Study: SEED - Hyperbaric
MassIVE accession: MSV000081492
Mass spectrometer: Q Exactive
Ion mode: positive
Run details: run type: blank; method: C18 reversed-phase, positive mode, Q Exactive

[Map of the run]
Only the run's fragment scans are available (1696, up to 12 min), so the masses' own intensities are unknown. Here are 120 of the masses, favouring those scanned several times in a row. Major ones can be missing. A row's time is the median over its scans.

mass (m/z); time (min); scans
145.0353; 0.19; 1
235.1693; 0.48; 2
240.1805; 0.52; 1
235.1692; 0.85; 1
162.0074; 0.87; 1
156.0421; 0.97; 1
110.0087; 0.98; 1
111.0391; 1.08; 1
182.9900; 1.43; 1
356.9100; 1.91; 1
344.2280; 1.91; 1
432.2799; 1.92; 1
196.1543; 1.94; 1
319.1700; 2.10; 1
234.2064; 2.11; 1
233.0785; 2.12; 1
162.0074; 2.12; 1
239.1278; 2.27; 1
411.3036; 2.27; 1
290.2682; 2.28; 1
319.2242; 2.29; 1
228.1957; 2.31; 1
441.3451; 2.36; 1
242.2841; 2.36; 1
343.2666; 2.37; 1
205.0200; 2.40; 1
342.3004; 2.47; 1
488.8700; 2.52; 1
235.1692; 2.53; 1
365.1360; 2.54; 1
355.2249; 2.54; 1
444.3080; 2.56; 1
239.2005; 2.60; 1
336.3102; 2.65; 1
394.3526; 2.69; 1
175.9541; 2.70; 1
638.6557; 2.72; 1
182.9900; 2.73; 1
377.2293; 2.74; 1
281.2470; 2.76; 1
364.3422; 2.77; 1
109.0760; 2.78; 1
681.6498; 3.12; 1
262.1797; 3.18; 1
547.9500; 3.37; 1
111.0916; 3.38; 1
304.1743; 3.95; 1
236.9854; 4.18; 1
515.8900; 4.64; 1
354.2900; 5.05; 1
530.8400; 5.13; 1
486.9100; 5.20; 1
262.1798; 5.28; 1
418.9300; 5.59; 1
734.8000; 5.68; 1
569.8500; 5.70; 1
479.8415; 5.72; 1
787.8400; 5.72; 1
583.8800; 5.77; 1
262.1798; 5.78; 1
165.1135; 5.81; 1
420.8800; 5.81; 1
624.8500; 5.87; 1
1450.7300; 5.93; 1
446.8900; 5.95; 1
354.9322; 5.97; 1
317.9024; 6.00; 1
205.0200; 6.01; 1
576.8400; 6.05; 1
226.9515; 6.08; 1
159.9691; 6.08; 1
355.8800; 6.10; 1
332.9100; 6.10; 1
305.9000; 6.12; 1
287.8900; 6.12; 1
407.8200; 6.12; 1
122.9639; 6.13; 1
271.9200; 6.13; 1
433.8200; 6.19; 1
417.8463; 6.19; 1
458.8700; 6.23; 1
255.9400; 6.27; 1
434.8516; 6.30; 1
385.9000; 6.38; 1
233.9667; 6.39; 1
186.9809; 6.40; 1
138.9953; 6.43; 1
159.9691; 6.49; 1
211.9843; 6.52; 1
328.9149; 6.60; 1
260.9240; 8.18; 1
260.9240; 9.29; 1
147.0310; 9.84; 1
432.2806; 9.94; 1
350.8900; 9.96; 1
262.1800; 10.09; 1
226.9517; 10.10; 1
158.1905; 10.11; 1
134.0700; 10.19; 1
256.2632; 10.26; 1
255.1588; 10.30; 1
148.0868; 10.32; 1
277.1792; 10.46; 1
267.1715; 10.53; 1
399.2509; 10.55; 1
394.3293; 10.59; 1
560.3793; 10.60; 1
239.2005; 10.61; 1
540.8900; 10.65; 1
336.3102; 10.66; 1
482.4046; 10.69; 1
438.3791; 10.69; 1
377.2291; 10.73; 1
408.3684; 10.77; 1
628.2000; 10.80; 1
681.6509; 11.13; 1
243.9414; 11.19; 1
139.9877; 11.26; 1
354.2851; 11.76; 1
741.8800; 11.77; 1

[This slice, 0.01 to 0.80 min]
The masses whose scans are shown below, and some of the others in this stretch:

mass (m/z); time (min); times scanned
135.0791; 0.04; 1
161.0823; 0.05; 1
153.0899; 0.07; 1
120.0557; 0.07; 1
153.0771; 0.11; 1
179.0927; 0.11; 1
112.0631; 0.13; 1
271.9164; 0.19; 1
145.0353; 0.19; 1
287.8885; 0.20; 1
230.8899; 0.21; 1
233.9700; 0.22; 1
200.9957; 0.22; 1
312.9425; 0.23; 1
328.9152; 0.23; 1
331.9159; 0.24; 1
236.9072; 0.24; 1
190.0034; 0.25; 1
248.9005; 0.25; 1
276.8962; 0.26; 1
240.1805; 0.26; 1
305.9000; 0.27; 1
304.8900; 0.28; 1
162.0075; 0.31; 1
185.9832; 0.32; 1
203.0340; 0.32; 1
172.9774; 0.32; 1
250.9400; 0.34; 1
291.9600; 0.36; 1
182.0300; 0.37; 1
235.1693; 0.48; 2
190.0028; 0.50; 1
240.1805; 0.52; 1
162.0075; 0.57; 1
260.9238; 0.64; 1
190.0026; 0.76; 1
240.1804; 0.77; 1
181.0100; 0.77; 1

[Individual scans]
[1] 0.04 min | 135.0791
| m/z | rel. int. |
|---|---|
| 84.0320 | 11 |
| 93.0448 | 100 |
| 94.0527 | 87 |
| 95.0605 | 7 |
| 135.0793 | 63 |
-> No confident formula. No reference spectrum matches.

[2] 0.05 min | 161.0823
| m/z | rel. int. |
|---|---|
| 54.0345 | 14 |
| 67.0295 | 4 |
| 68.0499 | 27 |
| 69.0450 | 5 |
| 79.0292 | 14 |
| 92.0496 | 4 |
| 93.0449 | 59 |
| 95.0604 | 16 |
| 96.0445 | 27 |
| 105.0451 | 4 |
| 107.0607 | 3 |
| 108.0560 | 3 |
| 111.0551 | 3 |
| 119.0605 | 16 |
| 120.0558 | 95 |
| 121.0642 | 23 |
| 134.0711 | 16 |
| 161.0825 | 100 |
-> Composition C8H9N4+; not identified further.
Assigned peaks: 54.0345 C3H4N+; 67.0295 C3H3N2+; 68.0499 C4H6N+; 69.0450 C3H5N2+; 79.0292 C4H3N2+; 92.0496 C6H6N+; 93.0449 C5H5N2+; 95.0604 C5H7N2+; 119.0605 C7H7N2+; 120.0558 C6H6N3+; 121.0642 C6H7N3+•; 134.0711 C7H8N3+; 161.0825 precursor

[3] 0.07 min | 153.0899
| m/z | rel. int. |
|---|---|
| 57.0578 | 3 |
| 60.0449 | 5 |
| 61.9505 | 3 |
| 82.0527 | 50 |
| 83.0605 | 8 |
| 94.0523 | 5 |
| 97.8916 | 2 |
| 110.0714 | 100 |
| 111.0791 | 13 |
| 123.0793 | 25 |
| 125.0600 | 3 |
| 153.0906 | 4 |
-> Precursor loses CH2O to 123.0793, C2H2O to 111.0791. No confident formula. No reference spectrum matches.

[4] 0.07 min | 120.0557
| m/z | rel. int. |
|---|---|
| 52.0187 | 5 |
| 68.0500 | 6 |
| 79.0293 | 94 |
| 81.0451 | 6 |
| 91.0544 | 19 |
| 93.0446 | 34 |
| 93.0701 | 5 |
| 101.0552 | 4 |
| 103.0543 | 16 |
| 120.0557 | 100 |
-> Composition C6H6N3+; not identified further.
Assigned peaks: 52.0187 C3H2N+; 79.0293 C4H3N2+; 81.0451 C4H5N2+; 93.0446 C5H5N2+; 120.0557 precursor

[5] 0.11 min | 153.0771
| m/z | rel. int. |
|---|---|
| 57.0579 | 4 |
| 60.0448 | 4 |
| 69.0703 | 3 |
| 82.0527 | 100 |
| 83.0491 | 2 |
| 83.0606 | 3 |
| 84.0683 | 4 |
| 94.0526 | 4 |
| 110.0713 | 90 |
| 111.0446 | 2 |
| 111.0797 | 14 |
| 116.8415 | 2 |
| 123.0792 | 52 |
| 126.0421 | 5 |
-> Composition C6H9N4O+; not identified further.
Assigned peaks: 60.0448 C2H6NO+; 110.0713 C5H8N3+

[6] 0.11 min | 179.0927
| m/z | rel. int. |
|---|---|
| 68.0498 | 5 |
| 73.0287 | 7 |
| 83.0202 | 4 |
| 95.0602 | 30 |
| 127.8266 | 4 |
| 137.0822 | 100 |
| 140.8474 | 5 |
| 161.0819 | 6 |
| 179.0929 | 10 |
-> Composition C8H11N4O+; not identified further.
Assigned peaks: 68.0498 C4H6N+; 95.0602 C5H7N2+; 137.0822 C6H9N4+; 161.0819 C8H9N4+; 179.0929 precursor

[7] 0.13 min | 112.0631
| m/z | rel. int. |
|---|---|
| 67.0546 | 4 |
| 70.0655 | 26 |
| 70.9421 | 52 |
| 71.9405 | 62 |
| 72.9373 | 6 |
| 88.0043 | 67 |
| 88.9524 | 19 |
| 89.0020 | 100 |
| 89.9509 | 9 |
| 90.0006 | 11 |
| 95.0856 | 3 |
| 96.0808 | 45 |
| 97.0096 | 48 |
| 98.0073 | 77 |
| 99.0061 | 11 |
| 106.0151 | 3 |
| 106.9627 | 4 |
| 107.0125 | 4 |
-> No confident formula. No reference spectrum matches.

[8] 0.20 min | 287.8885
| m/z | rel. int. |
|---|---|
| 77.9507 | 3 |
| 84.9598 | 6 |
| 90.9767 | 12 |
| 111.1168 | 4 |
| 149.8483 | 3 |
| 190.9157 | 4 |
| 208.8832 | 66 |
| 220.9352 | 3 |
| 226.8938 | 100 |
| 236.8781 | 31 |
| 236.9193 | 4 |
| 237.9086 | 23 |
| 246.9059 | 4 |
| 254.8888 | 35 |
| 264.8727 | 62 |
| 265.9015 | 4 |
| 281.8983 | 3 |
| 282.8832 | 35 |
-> Likely inorganic or metal-containing ion.

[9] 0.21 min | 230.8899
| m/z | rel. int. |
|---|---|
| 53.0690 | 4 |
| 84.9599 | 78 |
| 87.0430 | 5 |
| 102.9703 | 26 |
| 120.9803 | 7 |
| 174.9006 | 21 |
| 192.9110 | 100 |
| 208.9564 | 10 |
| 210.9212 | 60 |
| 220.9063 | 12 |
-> Likely inorganic or metal-containing ion.

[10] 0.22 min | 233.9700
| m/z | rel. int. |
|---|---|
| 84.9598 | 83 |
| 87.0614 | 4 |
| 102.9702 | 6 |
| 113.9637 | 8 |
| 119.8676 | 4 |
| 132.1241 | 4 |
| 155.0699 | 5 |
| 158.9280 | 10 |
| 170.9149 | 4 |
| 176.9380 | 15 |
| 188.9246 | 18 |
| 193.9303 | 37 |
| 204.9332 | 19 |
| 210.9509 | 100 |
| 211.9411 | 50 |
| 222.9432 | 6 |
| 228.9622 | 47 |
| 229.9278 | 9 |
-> Likely inorganic or metal-containing ion.

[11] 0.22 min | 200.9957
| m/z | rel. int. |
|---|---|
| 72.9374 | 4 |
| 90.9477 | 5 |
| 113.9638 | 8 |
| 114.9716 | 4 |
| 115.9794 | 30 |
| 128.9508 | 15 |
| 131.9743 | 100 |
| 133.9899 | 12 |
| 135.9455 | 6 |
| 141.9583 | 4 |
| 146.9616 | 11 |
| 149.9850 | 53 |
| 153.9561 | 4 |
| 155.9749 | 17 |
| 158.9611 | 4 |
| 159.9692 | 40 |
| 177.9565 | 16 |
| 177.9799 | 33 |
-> Likely inorganic or metal-containing ion.

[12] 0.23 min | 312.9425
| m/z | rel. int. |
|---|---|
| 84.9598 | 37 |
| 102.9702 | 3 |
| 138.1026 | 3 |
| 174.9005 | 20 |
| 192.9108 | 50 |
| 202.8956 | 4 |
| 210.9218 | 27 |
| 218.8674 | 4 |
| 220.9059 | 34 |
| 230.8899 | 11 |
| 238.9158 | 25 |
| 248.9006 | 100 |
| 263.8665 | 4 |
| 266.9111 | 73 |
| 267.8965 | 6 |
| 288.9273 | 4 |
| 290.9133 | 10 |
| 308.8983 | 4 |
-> Likely inorganic or metal-containing ion.

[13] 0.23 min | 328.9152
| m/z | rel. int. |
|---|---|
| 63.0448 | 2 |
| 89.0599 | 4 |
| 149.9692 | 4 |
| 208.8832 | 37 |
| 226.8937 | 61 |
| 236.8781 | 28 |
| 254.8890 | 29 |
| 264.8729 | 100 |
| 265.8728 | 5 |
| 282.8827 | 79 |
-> Likely inorganic or metal-containing ion.

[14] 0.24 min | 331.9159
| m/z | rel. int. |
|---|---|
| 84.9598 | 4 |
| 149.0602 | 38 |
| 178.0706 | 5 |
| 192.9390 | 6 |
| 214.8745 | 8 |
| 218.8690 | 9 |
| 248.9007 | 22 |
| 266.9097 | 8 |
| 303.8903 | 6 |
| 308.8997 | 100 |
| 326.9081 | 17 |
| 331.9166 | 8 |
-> Likely inorganic or metal-containing ion.

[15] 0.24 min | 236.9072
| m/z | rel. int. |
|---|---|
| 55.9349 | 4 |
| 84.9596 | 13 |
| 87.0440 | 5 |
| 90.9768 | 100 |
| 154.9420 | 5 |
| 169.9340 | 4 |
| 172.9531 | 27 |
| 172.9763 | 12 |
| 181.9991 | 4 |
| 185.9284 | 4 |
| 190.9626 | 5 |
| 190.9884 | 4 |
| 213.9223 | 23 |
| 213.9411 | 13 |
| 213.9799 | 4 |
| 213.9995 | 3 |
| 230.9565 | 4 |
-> Likely inorganic or metal-containing ion.

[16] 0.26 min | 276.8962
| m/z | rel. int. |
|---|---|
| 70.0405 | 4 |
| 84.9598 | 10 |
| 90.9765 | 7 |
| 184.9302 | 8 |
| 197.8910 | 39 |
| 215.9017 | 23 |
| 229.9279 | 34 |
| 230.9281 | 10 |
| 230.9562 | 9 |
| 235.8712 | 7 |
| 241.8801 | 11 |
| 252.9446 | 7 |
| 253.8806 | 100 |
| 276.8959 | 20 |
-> Likely inorganic or metal-containing ion.

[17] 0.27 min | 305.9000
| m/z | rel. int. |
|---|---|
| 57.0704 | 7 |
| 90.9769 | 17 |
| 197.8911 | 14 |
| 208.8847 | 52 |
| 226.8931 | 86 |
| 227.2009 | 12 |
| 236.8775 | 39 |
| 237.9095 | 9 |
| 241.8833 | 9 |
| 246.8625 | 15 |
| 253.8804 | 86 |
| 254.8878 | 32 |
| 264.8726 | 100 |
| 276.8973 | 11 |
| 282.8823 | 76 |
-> Likely inorganic or metal-containing ion.

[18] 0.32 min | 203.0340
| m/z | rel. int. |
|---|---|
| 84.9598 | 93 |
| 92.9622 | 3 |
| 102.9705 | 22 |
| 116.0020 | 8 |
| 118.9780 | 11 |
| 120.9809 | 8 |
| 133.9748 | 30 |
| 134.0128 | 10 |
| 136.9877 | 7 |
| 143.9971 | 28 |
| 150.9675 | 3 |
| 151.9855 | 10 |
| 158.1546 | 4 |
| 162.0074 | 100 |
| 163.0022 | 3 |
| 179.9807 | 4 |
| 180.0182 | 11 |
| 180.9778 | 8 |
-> Likely calcium adduct ion: CaC5H11N2O4+.

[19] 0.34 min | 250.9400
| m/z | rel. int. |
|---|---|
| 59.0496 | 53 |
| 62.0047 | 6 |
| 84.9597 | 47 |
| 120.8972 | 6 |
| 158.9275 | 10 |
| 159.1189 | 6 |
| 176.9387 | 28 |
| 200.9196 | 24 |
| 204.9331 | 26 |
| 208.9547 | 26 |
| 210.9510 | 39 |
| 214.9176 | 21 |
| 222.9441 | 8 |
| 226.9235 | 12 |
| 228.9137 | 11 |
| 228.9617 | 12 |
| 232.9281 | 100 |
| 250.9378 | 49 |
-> Likely inorganic or metal-containing ion.

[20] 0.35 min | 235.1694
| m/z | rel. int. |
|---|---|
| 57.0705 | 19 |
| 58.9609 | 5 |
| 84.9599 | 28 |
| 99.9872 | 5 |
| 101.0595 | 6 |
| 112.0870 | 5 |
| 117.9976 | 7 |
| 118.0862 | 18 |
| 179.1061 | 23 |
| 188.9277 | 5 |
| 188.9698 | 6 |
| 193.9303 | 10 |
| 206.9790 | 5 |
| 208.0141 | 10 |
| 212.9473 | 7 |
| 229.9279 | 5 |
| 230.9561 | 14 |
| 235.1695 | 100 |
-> Composition C15H23O2+; not identified further.

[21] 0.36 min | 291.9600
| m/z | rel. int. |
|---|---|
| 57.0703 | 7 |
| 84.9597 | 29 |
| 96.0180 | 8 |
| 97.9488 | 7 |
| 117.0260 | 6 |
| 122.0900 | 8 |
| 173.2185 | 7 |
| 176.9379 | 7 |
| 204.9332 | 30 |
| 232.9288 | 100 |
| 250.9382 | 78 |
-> Likely inorganic or metal-containing ion.

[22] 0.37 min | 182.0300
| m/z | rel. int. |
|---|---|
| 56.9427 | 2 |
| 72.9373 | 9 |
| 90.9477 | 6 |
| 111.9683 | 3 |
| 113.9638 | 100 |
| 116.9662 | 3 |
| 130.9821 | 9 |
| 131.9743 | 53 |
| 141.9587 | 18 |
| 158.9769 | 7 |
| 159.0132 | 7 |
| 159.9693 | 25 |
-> Likely inorganic or metal-containing ion.

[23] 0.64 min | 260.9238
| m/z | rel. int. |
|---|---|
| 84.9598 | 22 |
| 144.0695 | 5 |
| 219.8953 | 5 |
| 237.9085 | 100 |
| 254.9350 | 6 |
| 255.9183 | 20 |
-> Likely inorganic or metal-containing ion.

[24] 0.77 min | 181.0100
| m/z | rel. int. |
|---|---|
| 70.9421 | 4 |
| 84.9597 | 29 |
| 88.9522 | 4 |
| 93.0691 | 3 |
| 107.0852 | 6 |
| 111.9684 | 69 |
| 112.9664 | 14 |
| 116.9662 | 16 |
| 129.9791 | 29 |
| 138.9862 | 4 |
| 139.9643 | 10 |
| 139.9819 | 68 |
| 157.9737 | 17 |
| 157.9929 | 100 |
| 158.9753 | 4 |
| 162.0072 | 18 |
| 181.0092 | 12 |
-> Likely inorganic or metal-containing ion.

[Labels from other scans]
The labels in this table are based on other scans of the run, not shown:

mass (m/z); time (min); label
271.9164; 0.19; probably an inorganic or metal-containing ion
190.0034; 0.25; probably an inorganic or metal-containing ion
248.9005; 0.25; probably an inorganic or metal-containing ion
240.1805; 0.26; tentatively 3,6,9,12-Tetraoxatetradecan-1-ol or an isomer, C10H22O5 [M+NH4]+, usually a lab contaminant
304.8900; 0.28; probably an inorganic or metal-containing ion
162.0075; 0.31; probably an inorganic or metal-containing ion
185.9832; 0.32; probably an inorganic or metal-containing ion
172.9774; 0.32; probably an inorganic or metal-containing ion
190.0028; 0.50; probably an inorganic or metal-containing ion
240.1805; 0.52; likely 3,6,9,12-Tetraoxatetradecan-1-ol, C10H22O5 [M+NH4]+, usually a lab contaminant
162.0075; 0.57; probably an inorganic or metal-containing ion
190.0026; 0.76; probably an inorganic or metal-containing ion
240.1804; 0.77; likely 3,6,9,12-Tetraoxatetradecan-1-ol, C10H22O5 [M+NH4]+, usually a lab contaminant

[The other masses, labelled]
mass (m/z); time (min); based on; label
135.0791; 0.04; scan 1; no label
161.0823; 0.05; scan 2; C8H9N4+
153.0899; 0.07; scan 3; no label
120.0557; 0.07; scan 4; C6H6N3+
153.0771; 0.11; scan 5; C6H9N4O+
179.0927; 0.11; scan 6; C8H11N4O+
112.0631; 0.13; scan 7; no label
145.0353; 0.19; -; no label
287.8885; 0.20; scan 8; probably an inorganic or metal-containing ion
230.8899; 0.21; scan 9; probably an inorganic or metal-containing ion
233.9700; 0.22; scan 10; probably an inorganic or metal-containing ion
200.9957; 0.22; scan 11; probably an inorganic or metal-containing ion
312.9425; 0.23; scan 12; probably an inorganic or metal-containing ion
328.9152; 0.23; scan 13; probably an inorganic or metal-containing ion
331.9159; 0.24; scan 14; probably an inorganic or metal-containing ion
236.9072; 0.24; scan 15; probably an inorganic or metal-containing ion
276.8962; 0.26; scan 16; probably an inorganic or metal-containing ion
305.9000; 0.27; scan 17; probably an inorganic or metal-containing ion
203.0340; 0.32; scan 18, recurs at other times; probably a calcium adduct ion (perhaps background, or a peak's tail)
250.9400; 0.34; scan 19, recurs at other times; probably an inorganic or metal-containing ion (perhaps background, or a peak's tail)
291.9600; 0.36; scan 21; probably an inorganic or metal-containing ion
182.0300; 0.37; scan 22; probably an inorganic or metal-containing ion
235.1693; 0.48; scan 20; probably C15H23O2+
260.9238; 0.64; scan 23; probably an inorganic or metal-containing ion
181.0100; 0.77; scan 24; probably an inorganic or metal-containing ion